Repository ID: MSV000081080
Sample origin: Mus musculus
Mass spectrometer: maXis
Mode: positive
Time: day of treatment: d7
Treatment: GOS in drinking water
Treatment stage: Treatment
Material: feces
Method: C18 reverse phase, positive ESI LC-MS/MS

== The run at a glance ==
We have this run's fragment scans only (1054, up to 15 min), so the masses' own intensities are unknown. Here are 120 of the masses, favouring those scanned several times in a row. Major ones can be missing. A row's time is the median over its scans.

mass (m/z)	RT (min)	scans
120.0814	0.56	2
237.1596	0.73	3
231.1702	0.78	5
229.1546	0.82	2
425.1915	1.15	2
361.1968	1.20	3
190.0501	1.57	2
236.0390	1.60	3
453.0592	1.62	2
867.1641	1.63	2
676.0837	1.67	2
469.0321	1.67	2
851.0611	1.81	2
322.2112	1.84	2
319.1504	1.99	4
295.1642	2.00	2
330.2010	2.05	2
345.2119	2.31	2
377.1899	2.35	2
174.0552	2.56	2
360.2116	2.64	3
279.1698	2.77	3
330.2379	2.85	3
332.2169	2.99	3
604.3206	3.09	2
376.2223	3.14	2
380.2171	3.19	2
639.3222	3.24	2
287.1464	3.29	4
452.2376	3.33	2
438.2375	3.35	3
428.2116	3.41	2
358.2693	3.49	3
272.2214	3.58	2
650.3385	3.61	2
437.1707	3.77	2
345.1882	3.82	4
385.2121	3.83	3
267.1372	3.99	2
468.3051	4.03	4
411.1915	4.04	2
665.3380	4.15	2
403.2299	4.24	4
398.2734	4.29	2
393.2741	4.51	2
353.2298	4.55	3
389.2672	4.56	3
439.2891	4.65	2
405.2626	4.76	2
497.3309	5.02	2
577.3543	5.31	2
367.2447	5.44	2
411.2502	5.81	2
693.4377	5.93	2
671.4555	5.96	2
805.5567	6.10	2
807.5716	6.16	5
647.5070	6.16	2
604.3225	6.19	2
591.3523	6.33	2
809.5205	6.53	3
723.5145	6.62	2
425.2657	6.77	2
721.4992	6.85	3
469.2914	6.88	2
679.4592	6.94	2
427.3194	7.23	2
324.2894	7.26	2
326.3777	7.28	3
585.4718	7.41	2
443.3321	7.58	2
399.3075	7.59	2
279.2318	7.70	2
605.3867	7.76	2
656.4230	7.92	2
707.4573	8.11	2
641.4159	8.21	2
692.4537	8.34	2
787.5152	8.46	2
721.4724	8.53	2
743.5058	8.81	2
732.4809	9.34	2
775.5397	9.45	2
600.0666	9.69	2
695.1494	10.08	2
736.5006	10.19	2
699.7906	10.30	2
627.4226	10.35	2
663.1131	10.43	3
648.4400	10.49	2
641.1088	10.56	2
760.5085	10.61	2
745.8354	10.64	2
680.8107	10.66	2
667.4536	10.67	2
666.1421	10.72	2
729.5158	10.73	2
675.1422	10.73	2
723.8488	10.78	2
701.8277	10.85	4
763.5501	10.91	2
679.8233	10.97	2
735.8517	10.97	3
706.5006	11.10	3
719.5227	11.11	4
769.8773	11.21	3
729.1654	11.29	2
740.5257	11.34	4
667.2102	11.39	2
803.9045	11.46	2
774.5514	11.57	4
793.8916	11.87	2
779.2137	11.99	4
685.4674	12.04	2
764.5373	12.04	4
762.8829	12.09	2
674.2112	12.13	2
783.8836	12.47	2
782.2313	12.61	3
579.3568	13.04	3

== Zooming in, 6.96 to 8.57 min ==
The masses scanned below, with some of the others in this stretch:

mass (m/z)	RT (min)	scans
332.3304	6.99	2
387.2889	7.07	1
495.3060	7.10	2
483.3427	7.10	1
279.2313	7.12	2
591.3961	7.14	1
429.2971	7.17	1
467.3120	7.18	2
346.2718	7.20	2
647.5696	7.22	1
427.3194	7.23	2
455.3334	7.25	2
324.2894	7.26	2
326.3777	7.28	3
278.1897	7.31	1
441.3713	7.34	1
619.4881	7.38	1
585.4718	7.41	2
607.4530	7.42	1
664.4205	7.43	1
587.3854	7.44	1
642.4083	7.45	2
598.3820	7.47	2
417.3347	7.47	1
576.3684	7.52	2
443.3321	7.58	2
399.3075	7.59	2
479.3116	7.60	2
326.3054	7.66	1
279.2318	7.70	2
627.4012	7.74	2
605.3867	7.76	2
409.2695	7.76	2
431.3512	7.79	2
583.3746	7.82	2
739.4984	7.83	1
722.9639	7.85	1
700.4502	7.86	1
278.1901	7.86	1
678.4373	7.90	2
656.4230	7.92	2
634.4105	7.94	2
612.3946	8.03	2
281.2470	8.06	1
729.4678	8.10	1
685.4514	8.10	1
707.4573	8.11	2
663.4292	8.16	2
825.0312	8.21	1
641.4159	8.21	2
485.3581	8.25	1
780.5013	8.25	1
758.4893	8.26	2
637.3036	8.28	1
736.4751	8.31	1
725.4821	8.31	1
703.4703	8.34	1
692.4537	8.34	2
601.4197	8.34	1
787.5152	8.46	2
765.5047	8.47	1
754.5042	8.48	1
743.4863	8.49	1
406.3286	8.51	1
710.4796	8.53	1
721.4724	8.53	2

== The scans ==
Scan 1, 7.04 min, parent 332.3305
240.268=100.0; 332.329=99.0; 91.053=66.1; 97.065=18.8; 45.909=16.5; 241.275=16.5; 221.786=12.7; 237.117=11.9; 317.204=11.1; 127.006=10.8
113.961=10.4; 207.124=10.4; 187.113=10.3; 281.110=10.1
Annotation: Composition C23H42N+; not identified further. Likely class: Benzene and substituted derivatives.
Peaks:
- 91.053 = C7H7+
- 240.268 = C16H34N+ loss of C7H8
- 332.329 = C23H42N+ (precursor)

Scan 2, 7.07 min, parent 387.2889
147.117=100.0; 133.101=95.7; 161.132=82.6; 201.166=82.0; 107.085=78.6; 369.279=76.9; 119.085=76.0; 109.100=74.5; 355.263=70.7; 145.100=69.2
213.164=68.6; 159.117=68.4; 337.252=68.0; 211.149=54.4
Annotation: Composition C25H39O3+; not identified further. Likely class: Steroids and steroid derivatives.
Peaks:
- 107.085 = C8H11+
- 109.100 = C8H13+
- 119.085 = C9H11+
- 133.101 = C10H13+
- 145.100 = C11H13+
- 147.117 = C11H15+
- 159.117 = C12H15+
- 161.132 = C12H17+
- 213.164 = C16H21+ loss of C9H18O3
- 337.252 = C24H33O+
- 355.263 = C24H35O2+ loss of CH4O
- 369.279 = C25H37O2+ loss of H2O

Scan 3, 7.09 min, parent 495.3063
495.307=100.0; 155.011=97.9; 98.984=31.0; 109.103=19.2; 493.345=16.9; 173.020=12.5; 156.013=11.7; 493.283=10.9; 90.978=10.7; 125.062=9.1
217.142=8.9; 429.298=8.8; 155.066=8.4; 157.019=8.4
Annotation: Tentatively the lipid LPG O-18:2 (C24H47O8P, [M+H]+).
Peaks:
- 98.984 = H4O4P+
- 155.011 = C3H8O5P+
- 173.020 = C3H10O6P+
- 217.142 = C11H21O4+
- 429.298 = C20H46O7P+ loss of C4H2O
- 495.307 = C24H48O8P+ (precursor)

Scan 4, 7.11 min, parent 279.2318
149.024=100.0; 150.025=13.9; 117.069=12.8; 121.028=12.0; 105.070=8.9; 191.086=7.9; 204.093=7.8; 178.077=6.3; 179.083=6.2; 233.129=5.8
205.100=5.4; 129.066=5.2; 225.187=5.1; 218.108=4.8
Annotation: Ion formula probably C18H31O2+. This scan alone may not settle the call. Much of the strong signal is not assigned to this ion.

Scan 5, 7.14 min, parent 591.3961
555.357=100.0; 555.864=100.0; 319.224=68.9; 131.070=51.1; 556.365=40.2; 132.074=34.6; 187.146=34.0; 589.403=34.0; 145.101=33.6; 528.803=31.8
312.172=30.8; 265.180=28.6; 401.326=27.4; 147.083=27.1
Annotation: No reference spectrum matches. No confident formula. Small ions: 145.101 C11H13+, 131.070 C6H11O3+.

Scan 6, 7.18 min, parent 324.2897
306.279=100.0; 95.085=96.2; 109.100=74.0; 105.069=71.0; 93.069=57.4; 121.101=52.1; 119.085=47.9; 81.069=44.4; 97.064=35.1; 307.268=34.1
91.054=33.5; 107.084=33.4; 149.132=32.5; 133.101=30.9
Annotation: Composition C20H38NO2+; not identified further.
Peaks:
- 81.069 = C6H9+
- 91.054 = C7H7+
- 93.069 = C7H9+
- 95.085 = C7H11+
- 97.064 = C6H9O+
- 105.069 = C8H9+
- 107.084 = C8H11+
- 109.100 = C8H13+
- 119.085 = C9H11+
- 121.101 = C9H13+
- 133.101 = C10H13+
- 149.132 = C11H17+ loss of C9H21NO2
- 306.279 = C20H36NO+ loss of H2O

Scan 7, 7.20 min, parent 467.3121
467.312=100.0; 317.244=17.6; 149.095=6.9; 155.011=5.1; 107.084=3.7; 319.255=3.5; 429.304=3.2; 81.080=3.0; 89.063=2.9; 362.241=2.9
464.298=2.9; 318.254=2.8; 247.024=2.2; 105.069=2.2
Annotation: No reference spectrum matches. No confident formula. Small ions: 105.069 C8H9+.

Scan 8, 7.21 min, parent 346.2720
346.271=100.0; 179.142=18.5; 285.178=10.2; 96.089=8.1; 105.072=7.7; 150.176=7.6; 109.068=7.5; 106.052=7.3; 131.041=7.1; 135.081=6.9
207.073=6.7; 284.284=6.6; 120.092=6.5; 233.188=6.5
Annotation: Ion formula probably C20H37NNaO2+. This scan alone may not settle the call.

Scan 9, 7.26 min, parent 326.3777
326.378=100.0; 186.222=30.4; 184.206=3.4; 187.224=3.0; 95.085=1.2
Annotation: Didecyl-dimethylammonium, CCCCCCCCCC[N+](C)(C)CCCCCCCCCC or a close isomer (C22H48N, [M]+). Likely class: Organonitrogen compounds.
Peaks:
- 184.206 = C12H26N+ loss of C10H22
- 186.222 = C12H28N+ loss of C10H20
- 326.378 = C22H48N+ (precursor)

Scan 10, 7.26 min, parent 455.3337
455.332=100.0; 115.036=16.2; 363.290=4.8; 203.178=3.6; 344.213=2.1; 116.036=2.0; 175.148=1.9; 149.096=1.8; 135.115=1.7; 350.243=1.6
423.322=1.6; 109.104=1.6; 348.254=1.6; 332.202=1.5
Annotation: Ion formula probably C24H48NaO6+.
Peaks:
- 115.036 = C3H8NaO3+
- 149.096 = C10H13O+
- 175.148 = C13H19+
- 203.178 = C15H23+
- 363.290 = C23H39O3+
- 455.332 = C24H48NaO6+ (precursor)

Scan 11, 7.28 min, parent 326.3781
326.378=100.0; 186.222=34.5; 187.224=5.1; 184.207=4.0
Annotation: Didecyl-dimethylammonium, CCCCCCCCCC[N+](C)(C)CCCCCCCCCC or a close isomer (C22H48N, [M]+). Likely class: Organonitrogen compounds.
Peaks:
- 186.222 = C12H28N+ loss of C10H20
- 326.378 = C22H48N+ (precursor)

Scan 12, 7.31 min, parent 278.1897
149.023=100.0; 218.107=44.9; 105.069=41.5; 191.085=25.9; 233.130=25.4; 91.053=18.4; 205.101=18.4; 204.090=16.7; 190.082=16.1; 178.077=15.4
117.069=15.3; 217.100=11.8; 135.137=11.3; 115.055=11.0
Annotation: Composition C20H24N+; not identified further. Much of the strong signal is not assigned to this ion.

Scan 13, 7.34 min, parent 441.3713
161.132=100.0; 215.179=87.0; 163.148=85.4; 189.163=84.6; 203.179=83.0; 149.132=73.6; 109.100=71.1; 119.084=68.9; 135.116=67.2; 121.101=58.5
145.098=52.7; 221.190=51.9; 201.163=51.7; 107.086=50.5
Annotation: Composition C30H49O2+; not identified further. Likely class: Prenol lipids.
Peaks:
- 107.086 = C8H11+
- 119.084 = C9H11+
- 121.101 = C9H13+
- 135.116 = C10H15+
- 149.132 = C11H17+
- 161.132 = C12H17+
- 163.148 = C12H19+
- 189.163 = C14H21+
- 201.163 = C15H21+
- 203.179 = C15H23+
- 215.179 = C16H23+
- 221.190 = C15H25O+

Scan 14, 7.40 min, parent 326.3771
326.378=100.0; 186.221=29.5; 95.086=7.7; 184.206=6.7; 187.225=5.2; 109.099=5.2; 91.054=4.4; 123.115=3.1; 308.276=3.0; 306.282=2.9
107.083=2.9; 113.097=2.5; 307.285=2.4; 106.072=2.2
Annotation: Composition C22H48N+; not identified further. Likely class: Organonitrogen compounds.
Peaks:
- 184.206 = C12H26N+ loss of C10H22
- 186.221 = C12H28N+ loss of C10H20
- 326.378 = C22H48N+ (precursor)

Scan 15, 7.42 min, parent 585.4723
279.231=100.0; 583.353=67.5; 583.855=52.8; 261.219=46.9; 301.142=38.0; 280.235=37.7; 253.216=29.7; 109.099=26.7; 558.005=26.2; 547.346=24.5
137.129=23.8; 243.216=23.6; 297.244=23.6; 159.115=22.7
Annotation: Ion formula probably C34H65O7+. Much of the strong signal is not assigned to this ion.

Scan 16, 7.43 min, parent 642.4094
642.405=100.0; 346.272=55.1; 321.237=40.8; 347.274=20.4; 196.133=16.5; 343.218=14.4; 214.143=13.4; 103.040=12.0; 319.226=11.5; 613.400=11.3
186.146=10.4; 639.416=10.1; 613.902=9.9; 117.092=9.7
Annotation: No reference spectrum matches. No confident formula.

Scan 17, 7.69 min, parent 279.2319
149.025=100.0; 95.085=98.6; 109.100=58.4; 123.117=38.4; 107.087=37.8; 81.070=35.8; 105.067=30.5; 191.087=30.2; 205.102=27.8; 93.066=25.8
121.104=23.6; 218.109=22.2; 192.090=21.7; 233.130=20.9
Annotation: Composition C18H31O2+; not identified further. Much of the strong signal is not assigned to this ion.

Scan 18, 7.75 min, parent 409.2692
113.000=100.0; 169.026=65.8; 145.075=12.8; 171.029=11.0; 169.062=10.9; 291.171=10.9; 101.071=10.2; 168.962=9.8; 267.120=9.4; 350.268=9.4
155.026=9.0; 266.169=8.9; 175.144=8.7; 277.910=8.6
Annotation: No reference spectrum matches. No confident formula. Small ions: 145.075 C9H9N2+, 101.071 C4H9N2O+.

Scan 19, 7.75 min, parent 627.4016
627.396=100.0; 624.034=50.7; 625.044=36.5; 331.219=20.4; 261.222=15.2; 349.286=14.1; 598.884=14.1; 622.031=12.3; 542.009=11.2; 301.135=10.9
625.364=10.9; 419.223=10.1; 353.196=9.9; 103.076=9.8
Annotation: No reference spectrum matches. No confident formula. Small ions: 103.076 C5H11O2+.

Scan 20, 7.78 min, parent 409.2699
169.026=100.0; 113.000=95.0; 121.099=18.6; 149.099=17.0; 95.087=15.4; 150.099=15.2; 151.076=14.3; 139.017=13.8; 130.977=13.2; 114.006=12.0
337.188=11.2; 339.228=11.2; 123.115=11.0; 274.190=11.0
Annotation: Ion formula probably C25H38NaO3+.
Candidates for C25H38O3 [M+Na]+, with the chance of each:
- Dexanabinol, CCCCCCC(C)(C)c1cc(O)c2c(c1)OC(C)(C)C1CC=C(CO)CC21, p=24%
- Luffariellolide, CC(=CCCC1=CC(=O)OC1O)CCC=C(C)CCC1=C(C)CCCC1(C)C, p=3%
- something else, p=73%
Peaks:
- 169.026 = C9H6NaO2+
- 339.228 = C21H32NaO2+ loss of C4H6O

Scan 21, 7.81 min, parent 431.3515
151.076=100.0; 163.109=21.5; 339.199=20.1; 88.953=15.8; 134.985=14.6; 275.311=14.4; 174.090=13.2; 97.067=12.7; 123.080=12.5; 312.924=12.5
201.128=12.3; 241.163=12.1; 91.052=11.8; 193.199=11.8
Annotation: Ion formula probably C28H47O3+. Much of the strong signal is not assigned to this ion.

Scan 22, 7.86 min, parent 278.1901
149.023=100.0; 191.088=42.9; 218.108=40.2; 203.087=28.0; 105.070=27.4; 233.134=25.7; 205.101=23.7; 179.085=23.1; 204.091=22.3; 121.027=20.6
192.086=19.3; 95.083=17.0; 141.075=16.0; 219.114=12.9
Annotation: Composition C20H24N+; not identified further. This scan alone may not settle the call. Much of the strong signal is not assigned to this ion.

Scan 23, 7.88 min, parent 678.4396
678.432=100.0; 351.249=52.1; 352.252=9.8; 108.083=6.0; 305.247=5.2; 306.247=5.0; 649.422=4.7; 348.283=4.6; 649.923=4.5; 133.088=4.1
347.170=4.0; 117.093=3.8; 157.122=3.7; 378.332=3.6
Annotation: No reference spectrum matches. No confident formula. Small ions: 157.122 C9H17O2+.

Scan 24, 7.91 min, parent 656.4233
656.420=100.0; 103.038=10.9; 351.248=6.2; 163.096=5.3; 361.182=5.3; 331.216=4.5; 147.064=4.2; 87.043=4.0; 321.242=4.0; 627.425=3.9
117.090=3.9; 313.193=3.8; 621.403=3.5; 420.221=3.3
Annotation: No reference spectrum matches. No confident formula. Small ions: 103.038 C4H7O3+, 87.043 C4H7O2+.

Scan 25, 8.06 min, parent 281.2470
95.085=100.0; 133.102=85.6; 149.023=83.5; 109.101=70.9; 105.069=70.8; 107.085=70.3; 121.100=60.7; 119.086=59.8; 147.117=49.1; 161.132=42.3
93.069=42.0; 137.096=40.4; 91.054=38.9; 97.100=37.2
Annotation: Composition C18H33O2+; not identified further. Likely class: Fatty Acyls.
Peaks:
- 91.054 = C7H7+
- 93.069 = C7H9+ loss of C11H24O2
- 95.085 = C7H11+ loss of C11H22O2
- 97.100 = C7H13+ loss of C11H20O2
- 105.069 = C8H9+
- 107.085 = C8H11+ loss of C10H22O2
- 109.101 = C8H13+ loss of C10H20O2
- 119.086 = C9H11+
- 137.096 = C9H13O+ loss of C9H20O
- 147.117 = C11H15+

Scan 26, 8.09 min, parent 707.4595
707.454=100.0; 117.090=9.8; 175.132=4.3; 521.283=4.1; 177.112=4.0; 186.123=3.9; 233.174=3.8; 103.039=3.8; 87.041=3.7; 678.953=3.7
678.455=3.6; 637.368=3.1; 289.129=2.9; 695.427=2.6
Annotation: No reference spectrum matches. No confident formula. Small ions: 103.039 C4H7O3+.

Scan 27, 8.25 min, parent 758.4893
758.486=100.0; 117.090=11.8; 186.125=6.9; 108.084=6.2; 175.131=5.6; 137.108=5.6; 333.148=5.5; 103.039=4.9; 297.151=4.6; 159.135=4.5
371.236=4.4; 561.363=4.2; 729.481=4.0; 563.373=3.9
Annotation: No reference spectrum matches. No confident formula. Small ions: 137.108 C8H13N2+, 103.039 C4H7O3+.

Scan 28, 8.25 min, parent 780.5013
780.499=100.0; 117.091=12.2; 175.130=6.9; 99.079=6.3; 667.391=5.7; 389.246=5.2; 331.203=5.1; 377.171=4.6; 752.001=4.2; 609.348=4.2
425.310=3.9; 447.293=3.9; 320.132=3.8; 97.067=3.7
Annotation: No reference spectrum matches. No confident formula. Small ions: 117.091 C6H13O2+.

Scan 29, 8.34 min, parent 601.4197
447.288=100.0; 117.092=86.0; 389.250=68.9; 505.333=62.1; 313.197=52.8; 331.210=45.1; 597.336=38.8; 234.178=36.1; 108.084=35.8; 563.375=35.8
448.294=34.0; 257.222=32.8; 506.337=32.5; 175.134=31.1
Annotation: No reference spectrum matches. No confident formula.

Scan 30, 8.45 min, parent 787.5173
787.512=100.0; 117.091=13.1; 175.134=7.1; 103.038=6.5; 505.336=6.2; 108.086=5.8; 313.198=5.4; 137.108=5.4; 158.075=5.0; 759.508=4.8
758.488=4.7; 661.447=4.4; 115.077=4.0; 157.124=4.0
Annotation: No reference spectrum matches. No confident formula. Small ions: 137.108 C8H13N2+, 103.038 C4H7O3+.

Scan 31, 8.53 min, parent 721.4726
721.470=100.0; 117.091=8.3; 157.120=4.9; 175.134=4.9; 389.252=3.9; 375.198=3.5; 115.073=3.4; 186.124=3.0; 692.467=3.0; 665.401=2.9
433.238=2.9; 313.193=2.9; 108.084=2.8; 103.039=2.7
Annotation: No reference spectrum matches. No confident formula. Small ions: 117.091 C6H13O2+, 103.039 C4H7O3+.

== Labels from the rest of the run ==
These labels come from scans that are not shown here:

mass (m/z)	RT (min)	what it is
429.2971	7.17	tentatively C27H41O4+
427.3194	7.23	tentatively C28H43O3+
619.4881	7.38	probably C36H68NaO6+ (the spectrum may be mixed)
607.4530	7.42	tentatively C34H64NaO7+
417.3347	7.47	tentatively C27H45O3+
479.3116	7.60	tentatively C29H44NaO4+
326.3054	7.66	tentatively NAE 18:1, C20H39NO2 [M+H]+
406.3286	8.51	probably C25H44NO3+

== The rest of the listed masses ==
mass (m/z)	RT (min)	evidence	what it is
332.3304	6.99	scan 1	C23H42N+
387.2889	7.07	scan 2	C25H39O3+
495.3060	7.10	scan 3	tentatively LPG O-18:2, C24H47O8P [M+H]+
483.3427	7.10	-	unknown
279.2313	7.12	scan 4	tentatively C18H31O2+ (the spectrum may be mixed)
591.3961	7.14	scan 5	unknown
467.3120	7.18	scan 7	unknown
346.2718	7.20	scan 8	tentatively C20H37NNaO2+
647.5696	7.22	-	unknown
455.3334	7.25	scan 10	tentatively C24H48NaO6+
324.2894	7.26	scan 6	C20H38NO2+
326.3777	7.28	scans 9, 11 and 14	Didecyl-dimethylammonium or an isomer, C22H48N [M]+, usually a lab contaminant
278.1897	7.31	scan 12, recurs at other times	probably C20H24N+ (the spectrum may be mixed) (perhaps background, or a peak's tail)
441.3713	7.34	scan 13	C30H49O2+
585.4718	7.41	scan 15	tentatively C34H65O7+ (the spectrum may be mixed)
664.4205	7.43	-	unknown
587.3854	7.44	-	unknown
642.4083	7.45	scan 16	unknown
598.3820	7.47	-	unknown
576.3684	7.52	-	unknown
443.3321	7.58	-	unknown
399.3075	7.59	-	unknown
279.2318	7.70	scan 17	probably C18H31O2+ (the spectrum may be mixed)
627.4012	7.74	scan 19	unknown
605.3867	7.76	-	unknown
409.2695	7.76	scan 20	tentatively C25H38NaO3+
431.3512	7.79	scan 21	tentatively C28H47O3+ (the spectrum may be mixed)
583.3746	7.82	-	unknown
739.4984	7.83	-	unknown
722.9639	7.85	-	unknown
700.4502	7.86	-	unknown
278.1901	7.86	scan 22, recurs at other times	probably C20H24N+ (the spectrum may be mixed) (perhaps background, or a peak's tail)
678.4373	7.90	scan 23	unknown
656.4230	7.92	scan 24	unknown
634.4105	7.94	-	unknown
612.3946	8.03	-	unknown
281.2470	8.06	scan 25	C18H33O2+
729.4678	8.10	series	probably an ethoxylated polymer, one of a series 44.026 Da apart in neutral mass
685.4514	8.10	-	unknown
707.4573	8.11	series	probably an ethoxylated polymer, one of a series 44.026 Da apart in neutral mass
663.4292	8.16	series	probably an ethoxylated polymer, one of a series 44.026 Da apart in neutral mass
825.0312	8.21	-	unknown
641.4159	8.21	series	probably an ethoxylated polymer, one of a series 44.026 Da apart in neutral mass
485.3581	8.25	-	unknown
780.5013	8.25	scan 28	unknown
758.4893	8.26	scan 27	unknown
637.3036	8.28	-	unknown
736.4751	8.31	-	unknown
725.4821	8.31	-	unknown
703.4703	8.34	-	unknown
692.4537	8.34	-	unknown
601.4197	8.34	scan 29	unknown
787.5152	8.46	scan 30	unknown
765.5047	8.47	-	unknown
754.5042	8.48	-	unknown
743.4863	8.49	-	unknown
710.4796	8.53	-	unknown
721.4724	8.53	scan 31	unknown